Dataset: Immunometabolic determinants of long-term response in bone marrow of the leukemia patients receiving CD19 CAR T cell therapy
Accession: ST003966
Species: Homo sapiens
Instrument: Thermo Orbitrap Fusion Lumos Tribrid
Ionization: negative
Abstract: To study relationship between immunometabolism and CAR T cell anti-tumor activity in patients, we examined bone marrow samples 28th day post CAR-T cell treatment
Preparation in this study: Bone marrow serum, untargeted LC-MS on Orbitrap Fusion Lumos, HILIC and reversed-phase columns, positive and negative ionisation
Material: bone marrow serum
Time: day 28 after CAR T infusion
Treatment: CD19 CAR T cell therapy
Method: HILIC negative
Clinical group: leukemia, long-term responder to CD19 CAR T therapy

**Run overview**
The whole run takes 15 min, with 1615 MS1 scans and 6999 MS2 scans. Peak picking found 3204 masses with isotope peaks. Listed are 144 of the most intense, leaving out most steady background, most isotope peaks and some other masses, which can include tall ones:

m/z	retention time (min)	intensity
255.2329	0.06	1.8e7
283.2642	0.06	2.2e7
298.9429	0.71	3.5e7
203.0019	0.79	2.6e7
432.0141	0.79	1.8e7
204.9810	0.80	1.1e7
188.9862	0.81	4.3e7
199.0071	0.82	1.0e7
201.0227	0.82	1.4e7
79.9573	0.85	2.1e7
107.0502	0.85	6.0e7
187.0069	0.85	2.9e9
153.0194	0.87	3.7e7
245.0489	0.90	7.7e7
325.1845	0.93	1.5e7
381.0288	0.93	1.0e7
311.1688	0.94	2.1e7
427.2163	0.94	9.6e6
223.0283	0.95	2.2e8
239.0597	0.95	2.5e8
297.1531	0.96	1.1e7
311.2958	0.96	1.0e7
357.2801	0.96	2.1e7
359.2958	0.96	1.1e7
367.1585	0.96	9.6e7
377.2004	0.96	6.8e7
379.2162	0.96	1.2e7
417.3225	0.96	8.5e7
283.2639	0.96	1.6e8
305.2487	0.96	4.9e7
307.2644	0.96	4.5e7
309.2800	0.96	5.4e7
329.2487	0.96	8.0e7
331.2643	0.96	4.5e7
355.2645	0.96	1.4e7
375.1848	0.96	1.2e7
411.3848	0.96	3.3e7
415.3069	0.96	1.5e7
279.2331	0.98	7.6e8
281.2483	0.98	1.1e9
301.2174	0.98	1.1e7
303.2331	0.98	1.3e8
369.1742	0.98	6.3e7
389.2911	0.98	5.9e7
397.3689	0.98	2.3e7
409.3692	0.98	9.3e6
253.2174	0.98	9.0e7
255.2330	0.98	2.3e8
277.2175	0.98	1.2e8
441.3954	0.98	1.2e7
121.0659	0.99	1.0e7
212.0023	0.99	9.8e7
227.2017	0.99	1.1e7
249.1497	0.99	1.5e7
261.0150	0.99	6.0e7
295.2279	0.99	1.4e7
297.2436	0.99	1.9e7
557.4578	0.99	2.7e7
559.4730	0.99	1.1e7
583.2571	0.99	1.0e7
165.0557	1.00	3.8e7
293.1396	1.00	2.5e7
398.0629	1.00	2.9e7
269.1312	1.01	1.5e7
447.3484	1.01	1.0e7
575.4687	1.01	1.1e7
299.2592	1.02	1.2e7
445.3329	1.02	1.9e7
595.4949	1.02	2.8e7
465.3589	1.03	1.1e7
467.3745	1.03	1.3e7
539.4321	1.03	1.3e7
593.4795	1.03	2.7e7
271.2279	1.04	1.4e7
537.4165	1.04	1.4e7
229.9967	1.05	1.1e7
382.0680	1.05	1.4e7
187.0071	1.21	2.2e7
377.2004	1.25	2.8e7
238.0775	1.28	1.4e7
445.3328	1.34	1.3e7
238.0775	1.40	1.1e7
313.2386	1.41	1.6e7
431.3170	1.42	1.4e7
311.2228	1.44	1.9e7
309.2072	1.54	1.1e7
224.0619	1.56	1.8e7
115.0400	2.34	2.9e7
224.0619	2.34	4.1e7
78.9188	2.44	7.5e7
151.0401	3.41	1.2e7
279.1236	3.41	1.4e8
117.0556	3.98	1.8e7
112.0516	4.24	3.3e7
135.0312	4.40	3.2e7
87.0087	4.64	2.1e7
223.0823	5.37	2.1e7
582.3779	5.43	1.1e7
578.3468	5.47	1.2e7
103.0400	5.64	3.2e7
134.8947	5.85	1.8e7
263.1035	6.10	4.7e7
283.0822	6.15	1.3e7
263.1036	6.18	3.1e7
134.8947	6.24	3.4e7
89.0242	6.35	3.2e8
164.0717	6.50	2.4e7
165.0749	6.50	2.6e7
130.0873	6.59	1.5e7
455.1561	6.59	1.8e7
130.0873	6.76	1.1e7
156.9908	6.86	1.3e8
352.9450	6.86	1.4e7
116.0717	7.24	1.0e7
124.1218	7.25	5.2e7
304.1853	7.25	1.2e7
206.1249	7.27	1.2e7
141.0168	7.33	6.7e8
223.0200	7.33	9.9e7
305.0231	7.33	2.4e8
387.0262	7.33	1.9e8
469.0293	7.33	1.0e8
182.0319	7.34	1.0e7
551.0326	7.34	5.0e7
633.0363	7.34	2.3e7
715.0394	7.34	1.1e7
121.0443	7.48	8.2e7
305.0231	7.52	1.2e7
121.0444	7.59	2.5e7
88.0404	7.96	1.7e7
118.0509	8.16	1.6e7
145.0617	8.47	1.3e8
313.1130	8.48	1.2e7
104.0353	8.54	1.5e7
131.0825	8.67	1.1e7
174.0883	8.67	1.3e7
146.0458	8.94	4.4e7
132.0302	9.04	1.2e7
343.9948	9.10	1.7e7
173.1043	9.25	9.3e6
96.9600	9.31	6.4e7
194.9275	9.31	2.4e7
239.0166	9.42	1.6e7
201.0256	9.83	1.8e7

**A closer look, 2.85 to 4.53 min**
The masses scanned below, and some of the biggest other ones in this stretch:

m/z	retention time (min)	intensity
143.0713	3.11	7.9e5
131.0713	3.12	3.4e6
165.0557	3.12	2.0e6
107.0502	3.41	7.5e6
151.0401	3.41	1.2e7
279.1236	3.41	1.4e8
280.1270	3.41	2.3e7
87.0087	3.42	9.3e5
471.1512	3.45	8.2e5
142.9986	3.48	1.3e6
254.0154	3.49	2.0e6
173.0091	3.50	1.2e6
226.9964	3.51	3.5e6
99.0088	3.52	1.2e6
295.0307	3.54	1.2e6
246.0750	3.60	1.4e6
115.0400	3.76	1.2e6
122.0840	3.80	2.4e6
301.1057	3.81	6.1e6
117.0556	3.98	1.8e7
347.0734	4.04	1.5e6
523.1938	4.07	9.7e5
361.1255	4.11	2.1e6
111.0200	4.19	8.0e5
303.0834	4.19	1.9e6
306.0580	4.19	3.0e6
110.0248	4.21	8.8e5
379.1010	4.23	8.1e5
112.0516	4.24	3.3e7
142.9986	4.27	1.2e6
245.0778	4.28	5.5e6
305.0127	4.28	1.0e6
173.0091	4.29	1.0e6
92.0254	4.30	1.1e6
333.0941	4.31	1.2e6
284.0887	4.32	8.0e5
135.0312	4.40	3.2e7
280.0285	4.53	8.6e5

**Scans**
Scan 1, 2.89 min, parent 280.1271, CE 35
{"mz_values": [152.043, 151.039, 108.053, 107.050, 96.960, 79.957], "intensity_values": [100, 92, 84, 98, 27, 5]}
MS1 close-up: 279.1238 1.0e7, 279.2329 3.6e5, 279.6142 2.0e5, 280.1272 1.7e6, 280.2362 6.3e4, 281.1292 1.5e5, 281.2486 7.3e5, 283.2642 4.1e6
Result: The ion is C15H19O5-. The selected precursor is its M+1 isotope peak.

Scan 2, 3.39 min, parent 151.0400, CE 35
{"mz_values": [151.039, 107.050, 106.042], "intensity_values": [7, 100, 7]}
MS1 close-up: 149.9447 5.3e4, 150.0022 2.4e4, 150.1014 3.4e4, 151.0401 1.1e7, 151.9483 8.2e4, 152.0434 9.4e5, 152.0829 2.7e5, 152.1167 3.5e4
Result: C8H7O3-; most likely C8H8O3 as [M-H]-. No structure assigned. Confidence 0.99.
Peak formulas, by exact mass: 151.039 = precursor; 107.050 = C7H7O- (CO2 lost)
Candidates for C8H8O3 [M-H]-, with the chance of each: 4-hydroxyphenylacetic acid, O=C(O)Cc1ccc(O)cc1 0.19; Mandelic acid, O=C(O)C(O)c1ccccc1 0.03; none of these 0.78

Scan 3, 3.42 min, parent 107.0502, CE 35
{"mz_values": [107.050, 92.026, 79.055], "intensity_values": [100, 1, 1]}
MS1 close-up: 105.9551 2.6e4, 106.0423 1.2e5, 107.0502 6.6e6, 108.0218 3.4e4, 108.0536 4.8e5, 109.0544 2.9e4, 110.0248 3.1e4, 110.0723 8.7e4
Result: Elutes with scan 2, whose fragments include this mass, so it may be a piece formed before the scan. From this scan alone: The ion is C7H7O-. Confidence 1.00.
Peak formulas, by exact mass: 107.050 = precursor; 92.026 = C6H4O-•; 79.055 = C6H7- (CO lost)

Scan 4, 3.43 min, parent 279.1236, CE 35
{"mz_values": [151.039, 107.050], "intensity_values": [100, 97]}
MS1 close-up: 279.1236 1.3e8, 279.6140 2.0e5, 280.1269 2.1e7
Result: C15H19O5-; most likely C15H20O5 as [M-H]-. No structure assigned. Confidence 1.00. Likely class: Benzene and substituted derivatives.
Peak formulas, by exact mass: 151.039 = C8H7O3- (C7H12O2 lost); 107.050 = C7H7O- (C8H12O4 lost)
Candidates for C15H20O5 [M-H]-, with the chance of each: 3-(4-carboxy-4-methylpentoxy)-4-methylbenzoic acid, Cc1ccc(C(=O)O)cc1OCCCC(C)(C)C(=O)O 0.12; none of these 0.88

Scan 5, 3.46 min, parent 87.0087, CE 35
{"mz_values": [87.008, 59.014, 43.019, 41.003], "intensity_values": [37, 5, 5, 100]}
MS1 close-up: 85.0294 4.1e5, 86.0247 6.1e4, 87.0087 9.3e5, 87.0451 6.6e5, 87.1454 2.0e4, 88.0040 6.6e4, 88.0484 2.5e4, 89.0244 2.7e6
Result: The ion is C3H3O3-. Confidence 1.00.
Peak formulas, by exact mass: 87.008 = precursor; 59.014 = C2H3O2- (CO lost); 43.019 = C2H3O- (CO2 lost); 41.003 = C2HO- (CH2O2 lost)

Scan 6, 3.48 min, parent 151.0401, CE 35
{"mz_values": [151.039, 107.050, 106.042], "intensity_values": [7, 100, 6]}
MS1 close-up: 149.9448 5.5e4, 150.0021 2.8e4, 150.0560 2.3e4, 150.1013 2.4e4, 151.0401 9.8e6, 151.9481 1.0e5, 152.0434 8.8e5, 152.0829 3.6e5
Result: Elutes with scan 4, which has this ion among its fragments, so it may be a piece broken off in the ion source. From this scan alone: C8H7O3-; most likely C8H8O3 as [M-H]-. No structure assigned. Confidence 0.99.
Peak formulas, by exact mass: 151.039 = precursor; 107.050 = C7H7O- (CO2 lost)
Candidates for C8H8O3 [M-H]-, with the chance of each: 4-hydroxyphenylacetic acid, O=C(O)Cc1ccc(O)cc1 0.19; Mandelic acid, O=C(O)C(O)c1ccccc1 0.03; none of these 0.78

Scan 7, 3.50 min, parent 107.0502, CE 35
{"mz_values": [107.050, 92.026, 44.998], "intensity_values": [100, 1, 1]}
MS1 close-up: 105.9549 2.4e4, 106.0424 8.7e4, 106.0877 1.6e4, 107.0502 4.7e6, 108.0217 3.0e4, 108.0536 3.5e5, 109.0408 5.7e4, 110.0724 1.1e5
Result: Appears at about the same time as scan 2, whose fragments include this mass, so it may be a piece broken off in the ion source. Going by this scan only: The ion is C7H7O-. Confidence 1.00.
Peak formulas, by exact mass: 107.050 = precursor; 92.026 = C6H4O-•

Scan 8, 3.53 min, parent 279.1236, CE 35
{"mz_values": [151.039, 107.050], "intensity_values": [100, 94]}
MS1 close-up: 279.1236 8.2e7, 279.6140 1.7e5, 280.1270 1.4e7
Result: C15H19O5-; most likely C15H20O5 as [M-H]-. No structure assigned. Confidence 0.99. Likely class: Benzene and substituted derivatives.
Peak formulas, by exact mass: 151.039 = C8H7O3- (C7H12O2 lost); 107.050 = C7H7O- (C8H12O4 lost)
Candidates for C15H20O5 [M-H]-, with the chance of each: 3-(4-carboxy-4-methylpentoxy)-4-methylbenzoic acid, Cc1ccc(C(=O)O)cc1OCCCC(C)(C)C(=O)O 0.28; none of these 0.72

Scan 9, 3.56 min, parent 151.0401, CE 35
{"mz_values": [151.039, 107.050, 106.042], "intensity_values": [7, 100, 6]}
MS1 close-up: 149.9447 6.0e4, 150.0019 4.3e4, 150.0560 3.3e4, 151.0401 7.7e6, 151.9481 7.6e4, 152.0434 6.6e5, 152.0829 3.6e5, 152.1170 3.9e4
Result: Appears at about the same time as scan 4, whose fragments include this mass, so it may be a piece formed before the scan. Without that clue: C8H7O3-; most likely C8H8O3 as [M-H]-. No structure assigned. Confidence 0.99.
Peak formulas, by exact mass: 151.039 = precursor; 107.050 = C7H7O- (CO2 lost)
Candidates for C8H8O3 [M-H]-, with the chance of each: 4-hydroxyphenylacetic acid, O=C(O)Cc1ccc(O)cc1 0.19; Mandelic acid, O=C(O)C(O)c1ccccc1 0.03; none of these 0.78

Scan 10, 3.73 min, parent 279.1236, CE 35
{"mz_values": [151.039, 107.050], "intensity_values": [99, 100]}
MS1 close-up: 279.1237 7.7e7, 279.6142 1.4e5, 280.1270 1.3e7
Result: C15H19O5-; most likely C15H20O5 as [M-H]-. No structure assigned. Confidence 1.00. Likely class: Benzene and substituted derivatives.
Peak formulas, by exact mass: 151.039 = C8H7O3- (C7H12O2 lost); 107.050 = C7H7O- (C8H12O4 lost)
Candidates for C15H20O5 [M-H]-, with the chance of each: 3-(4-carboxy-4-methylpentoxy)-4-methylbenzoic acid, Cc1ccc(C(=O)O)cc1OCCCC(C)(C)C(=O)O 0.12; none of these 0.88

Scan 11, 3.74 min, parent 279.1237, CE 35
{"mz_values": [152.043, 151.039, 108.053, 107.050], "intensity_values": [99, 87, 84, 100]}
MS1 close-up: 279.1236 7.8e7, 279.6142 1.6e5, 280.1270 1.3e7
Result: C15H19O5-; most likely C15H20O5 as [M-H]-. No structure assigned. Confidence 0.96. Likely class: Benzene and substituted derivatives.
Peak formulas, by exact mass: 151.039 = C8H7O3- (C7H12O2 lost); 107.050 = C7H7O- (C8H12O4 lost)
Candidates for C15H20O5 [M-H]-, with the chance of each: 3-(4-carboxy-4-methylpentoxy)-4-methylbenzoic acid, Cc1ccc(C(=O)O)cc1OCCCC(C)(C)C(=O)O 0.20; none of these 0.80

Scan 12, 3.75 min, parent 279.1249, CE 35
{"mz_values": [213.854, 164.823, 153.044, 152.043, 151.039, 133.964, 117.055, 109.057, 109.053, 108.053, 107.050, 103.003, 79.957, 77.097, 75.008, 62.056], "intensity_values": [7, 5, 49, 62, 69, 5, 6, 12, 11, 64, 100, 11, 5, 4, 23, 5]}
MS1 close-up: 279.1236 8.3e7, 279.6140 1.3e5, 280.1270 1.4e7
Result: C15H19O5-; most likely C15H20O5 as [M-H]-. No structure assigned. Confidence 0.92. Likely class: Benzene and substituted derivatives.
Peak formulas, by exact mass: 151.039 = C8H7O3- (C7H12O2 lost); 117.055 = C5H9O3- (C10H10O2 lost); 107.050 = C7H7O- (C8H12O4 lost); 103.003 = C3H3O4- (C12H16O lost); 75.008 = C2H3O3-
Candidates for C15H20O5 [M-H]-, with the chance of each: 3-(4-carboxy-4-methylpentoxy)-4-methylbenzoic acid, Cc1ccc(C(=O)O)cc1OCCCC(C)(C)C(=O)O 0.19; none of these 0.81

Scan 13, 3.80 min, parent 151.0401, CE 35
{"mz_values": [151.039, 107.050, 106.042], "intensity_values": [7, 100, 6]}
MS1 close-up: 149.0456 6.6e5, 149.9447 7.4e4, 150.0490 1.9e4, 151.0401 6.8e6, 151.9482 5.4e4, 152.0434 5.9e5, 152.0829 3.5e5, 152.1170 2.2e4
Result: This mass peaks at the same time as that of scan 4, which has this ion among its fragments, so it may be a piece formed before the scan. Going by this scan only: C8H7O3-; most likely C8H8O3 as [M-H]-. No structure assigned. Confidence 0.99.
Peak formulas, by exact mass: 151.039 = precursor; 107.050 = C7H7O- (CO2 lost)
Candidates for C8H8O3 [M-H]-, with the chance of each: 4-hydroxyphenylacetic acid, O=C(O)Cc1ccc(O)cc1 0.19; Mandelic acid, O=C(O)C(O)c1ccccc1 0.03; none of these 0.78

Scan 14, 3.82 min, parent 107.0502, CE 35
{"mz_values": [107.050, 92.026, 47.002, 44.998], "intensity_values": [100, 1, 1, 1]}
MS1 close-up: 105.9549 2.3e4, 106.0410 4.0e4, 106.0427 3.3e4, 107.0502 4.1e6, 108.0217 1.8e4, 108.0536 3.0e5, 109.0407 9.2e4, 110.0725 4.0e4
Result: This mass peaks at the same time as that of scan 2, whose fragments include this mass, so it may be a piece broken off in the ion source. From this scan alone: The ion is C7H7O-. Confidence 1.00.
Peak formulas, by exact mass: 107.050 = precursor; 92.026 = C6H4O-•

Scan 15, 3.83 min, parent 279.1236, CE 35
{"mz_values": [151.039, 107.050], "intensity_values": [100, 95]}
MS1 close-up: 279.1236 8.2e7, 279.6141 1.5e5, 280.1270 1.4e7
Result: C15H19O5-; most likely C15H20O5 as [M-H]-. No structure assigned. Confidence 0.99. Likely class: Benzene and substituted derivatives.
Peak formulas, by exact mass: 151.039 = C8H7O3- (C7H12O2 lost); 107.050 = C7H7O- (C8H12O4 lost)
Candidates for C15H20O5 [M-H]-, with the chance of each: 3-(4-carboxy-4-methylpentoxy)-4-methylbenzoic acid, Cc1ccc(C(=O)O)cc1OCCCC(C)(C)C(=O)O 0.28; none of these 0.72

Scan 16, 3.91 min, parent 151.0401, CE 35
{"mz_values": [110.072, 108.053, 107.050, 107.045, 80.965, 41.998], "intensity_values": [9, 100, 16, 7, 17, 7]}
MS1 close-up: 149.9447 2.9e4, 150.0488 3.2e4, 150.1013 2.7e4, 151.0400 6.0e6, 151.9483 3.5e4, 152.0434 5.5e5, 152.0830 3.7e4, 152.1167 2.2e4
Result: This mass peaks at the same time as that of scan 4, whose fragments include this mass, so it may be a piece broken off in the ion source. Without that clue: C8H7O3-; most likely C8H8O3 as [M-H]-. No structure assigned. Some main peaks are unassigned, so the spectrum may be mixed.

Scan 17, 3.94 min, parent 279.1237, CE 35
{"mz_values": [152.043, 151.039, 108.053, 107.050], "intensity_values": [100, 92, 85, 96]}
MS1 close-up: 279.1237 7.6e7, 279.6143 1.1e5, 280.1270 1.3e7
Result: C15H19O5-; most likely C15H20O5 as [M-H]-. No structure assigned. Confidence 0.96. Likely class: Benzene and substituted derivatives.
Peak formulas, by exact mass: 151.039 = C8H7O3- (C7H12O2 lost); 107.050 = C7H7O- (C8H12O4 lost)
Candidates for C15H20O5 [M-H]-, with the chance of each: 3-(4-carboxy-4-methylpentoxy)-4-methylbenzoic acid, Cc1ccc(C(=O)O)cc1OCCCC(C)(C)C(=O)O 0.20; none of these 0.80

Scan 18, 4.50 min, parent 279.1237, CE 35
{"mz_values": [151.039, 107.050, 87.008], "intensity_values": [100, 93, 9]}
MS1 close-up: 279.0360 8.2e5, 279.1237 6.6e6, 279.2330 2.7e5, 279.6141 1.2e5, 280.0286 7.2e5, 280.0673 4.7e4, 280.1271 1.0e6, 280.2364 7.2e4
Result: C15H19O5-; most likely C15H20O5 as [M-H]-. No structure assigned. Confidence 0.99. Likely class: Benzene and substituted derivatives.
Peak formulas, by exact mass: 151.039 = C8H7O3- (C7H12O2 lost); 107.050 = C7H7O- (C8H12O4 lost); 87.008 = C3H3O3- (C12H16O2 lost)
Candidates for C15H20O5 [M-H]-, with the chance of each: 3-(4-carboxy-4-methylpentoxy)-4-methylbenzoic acid, Cc1ccc(C(=O)O)cc1OCCCC(C)(C)C(=O)O 0.28; none of these 0.72

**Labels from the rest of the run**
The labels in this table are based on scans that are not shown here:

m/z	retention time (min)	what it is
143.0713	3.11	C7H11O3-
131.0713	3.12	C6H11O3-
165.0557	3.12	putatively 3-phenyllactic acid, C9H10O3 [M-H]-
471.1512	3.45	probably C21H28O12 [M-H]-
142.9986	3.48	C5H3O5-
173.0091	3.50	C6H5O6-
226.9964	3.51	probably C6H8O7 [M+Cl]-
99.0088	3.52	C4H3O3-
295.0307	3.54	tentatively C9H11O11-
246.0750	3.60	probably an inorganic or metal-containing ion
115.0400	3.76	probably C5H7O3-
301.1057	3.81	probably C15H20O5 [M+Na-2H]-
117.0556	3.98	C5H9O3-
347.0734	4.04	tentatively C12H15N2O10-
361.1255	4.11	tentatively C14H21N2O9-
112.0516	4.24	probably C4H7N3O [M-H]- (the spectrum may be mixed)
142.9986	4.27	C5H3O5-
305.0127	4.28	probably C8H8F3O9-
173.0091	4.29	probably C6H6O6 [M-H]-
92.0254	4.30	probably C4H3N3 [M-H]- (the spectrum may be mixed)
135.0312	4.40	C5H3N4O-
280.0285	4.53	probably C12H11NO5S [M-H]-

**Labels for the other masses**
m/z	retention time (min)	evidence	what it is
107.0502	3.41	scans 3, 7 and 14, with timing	C7H7O-, probably an in-source fragment of the molecule that gives 279.1236 (C15H20O5)
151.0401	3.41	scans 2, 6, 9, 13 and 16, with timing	C8H7O3-, probably an in-source fragment of the molecule that gives 279.1236 (C15H20O5)
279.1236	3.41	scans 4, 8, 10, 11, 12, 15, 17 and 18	probably C15H20O5 [M-H]-
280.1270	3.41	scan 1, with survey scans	probably an isotope peak of 279.1236
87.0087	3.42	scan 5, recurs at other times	C3H3O3- (perhaps background, or a peak's tail)
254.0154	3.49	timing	probably [M+NO3]- of the molecule that gives 226.9964 (C6H8O7)
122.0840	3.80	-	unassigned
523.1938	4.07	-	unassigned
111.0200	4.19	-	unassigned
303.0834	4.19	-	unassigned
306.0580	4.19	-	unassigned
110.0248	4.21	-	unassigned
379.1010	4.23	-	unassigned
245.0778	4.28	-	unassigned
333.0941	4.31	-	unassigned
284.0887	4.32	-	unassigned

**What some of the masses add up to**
- At 3.41 min, 3 masses probably come from one molecule, C15H20O5: 279.1236 [M-H]-, 107.0502 fragment and 151.0401 fragment.
- At 3.51 min, 2 masses probably come from one molecule, C6H8O7: 226.9964 [M+Cl]- and 254.0154 [M+NO3]-.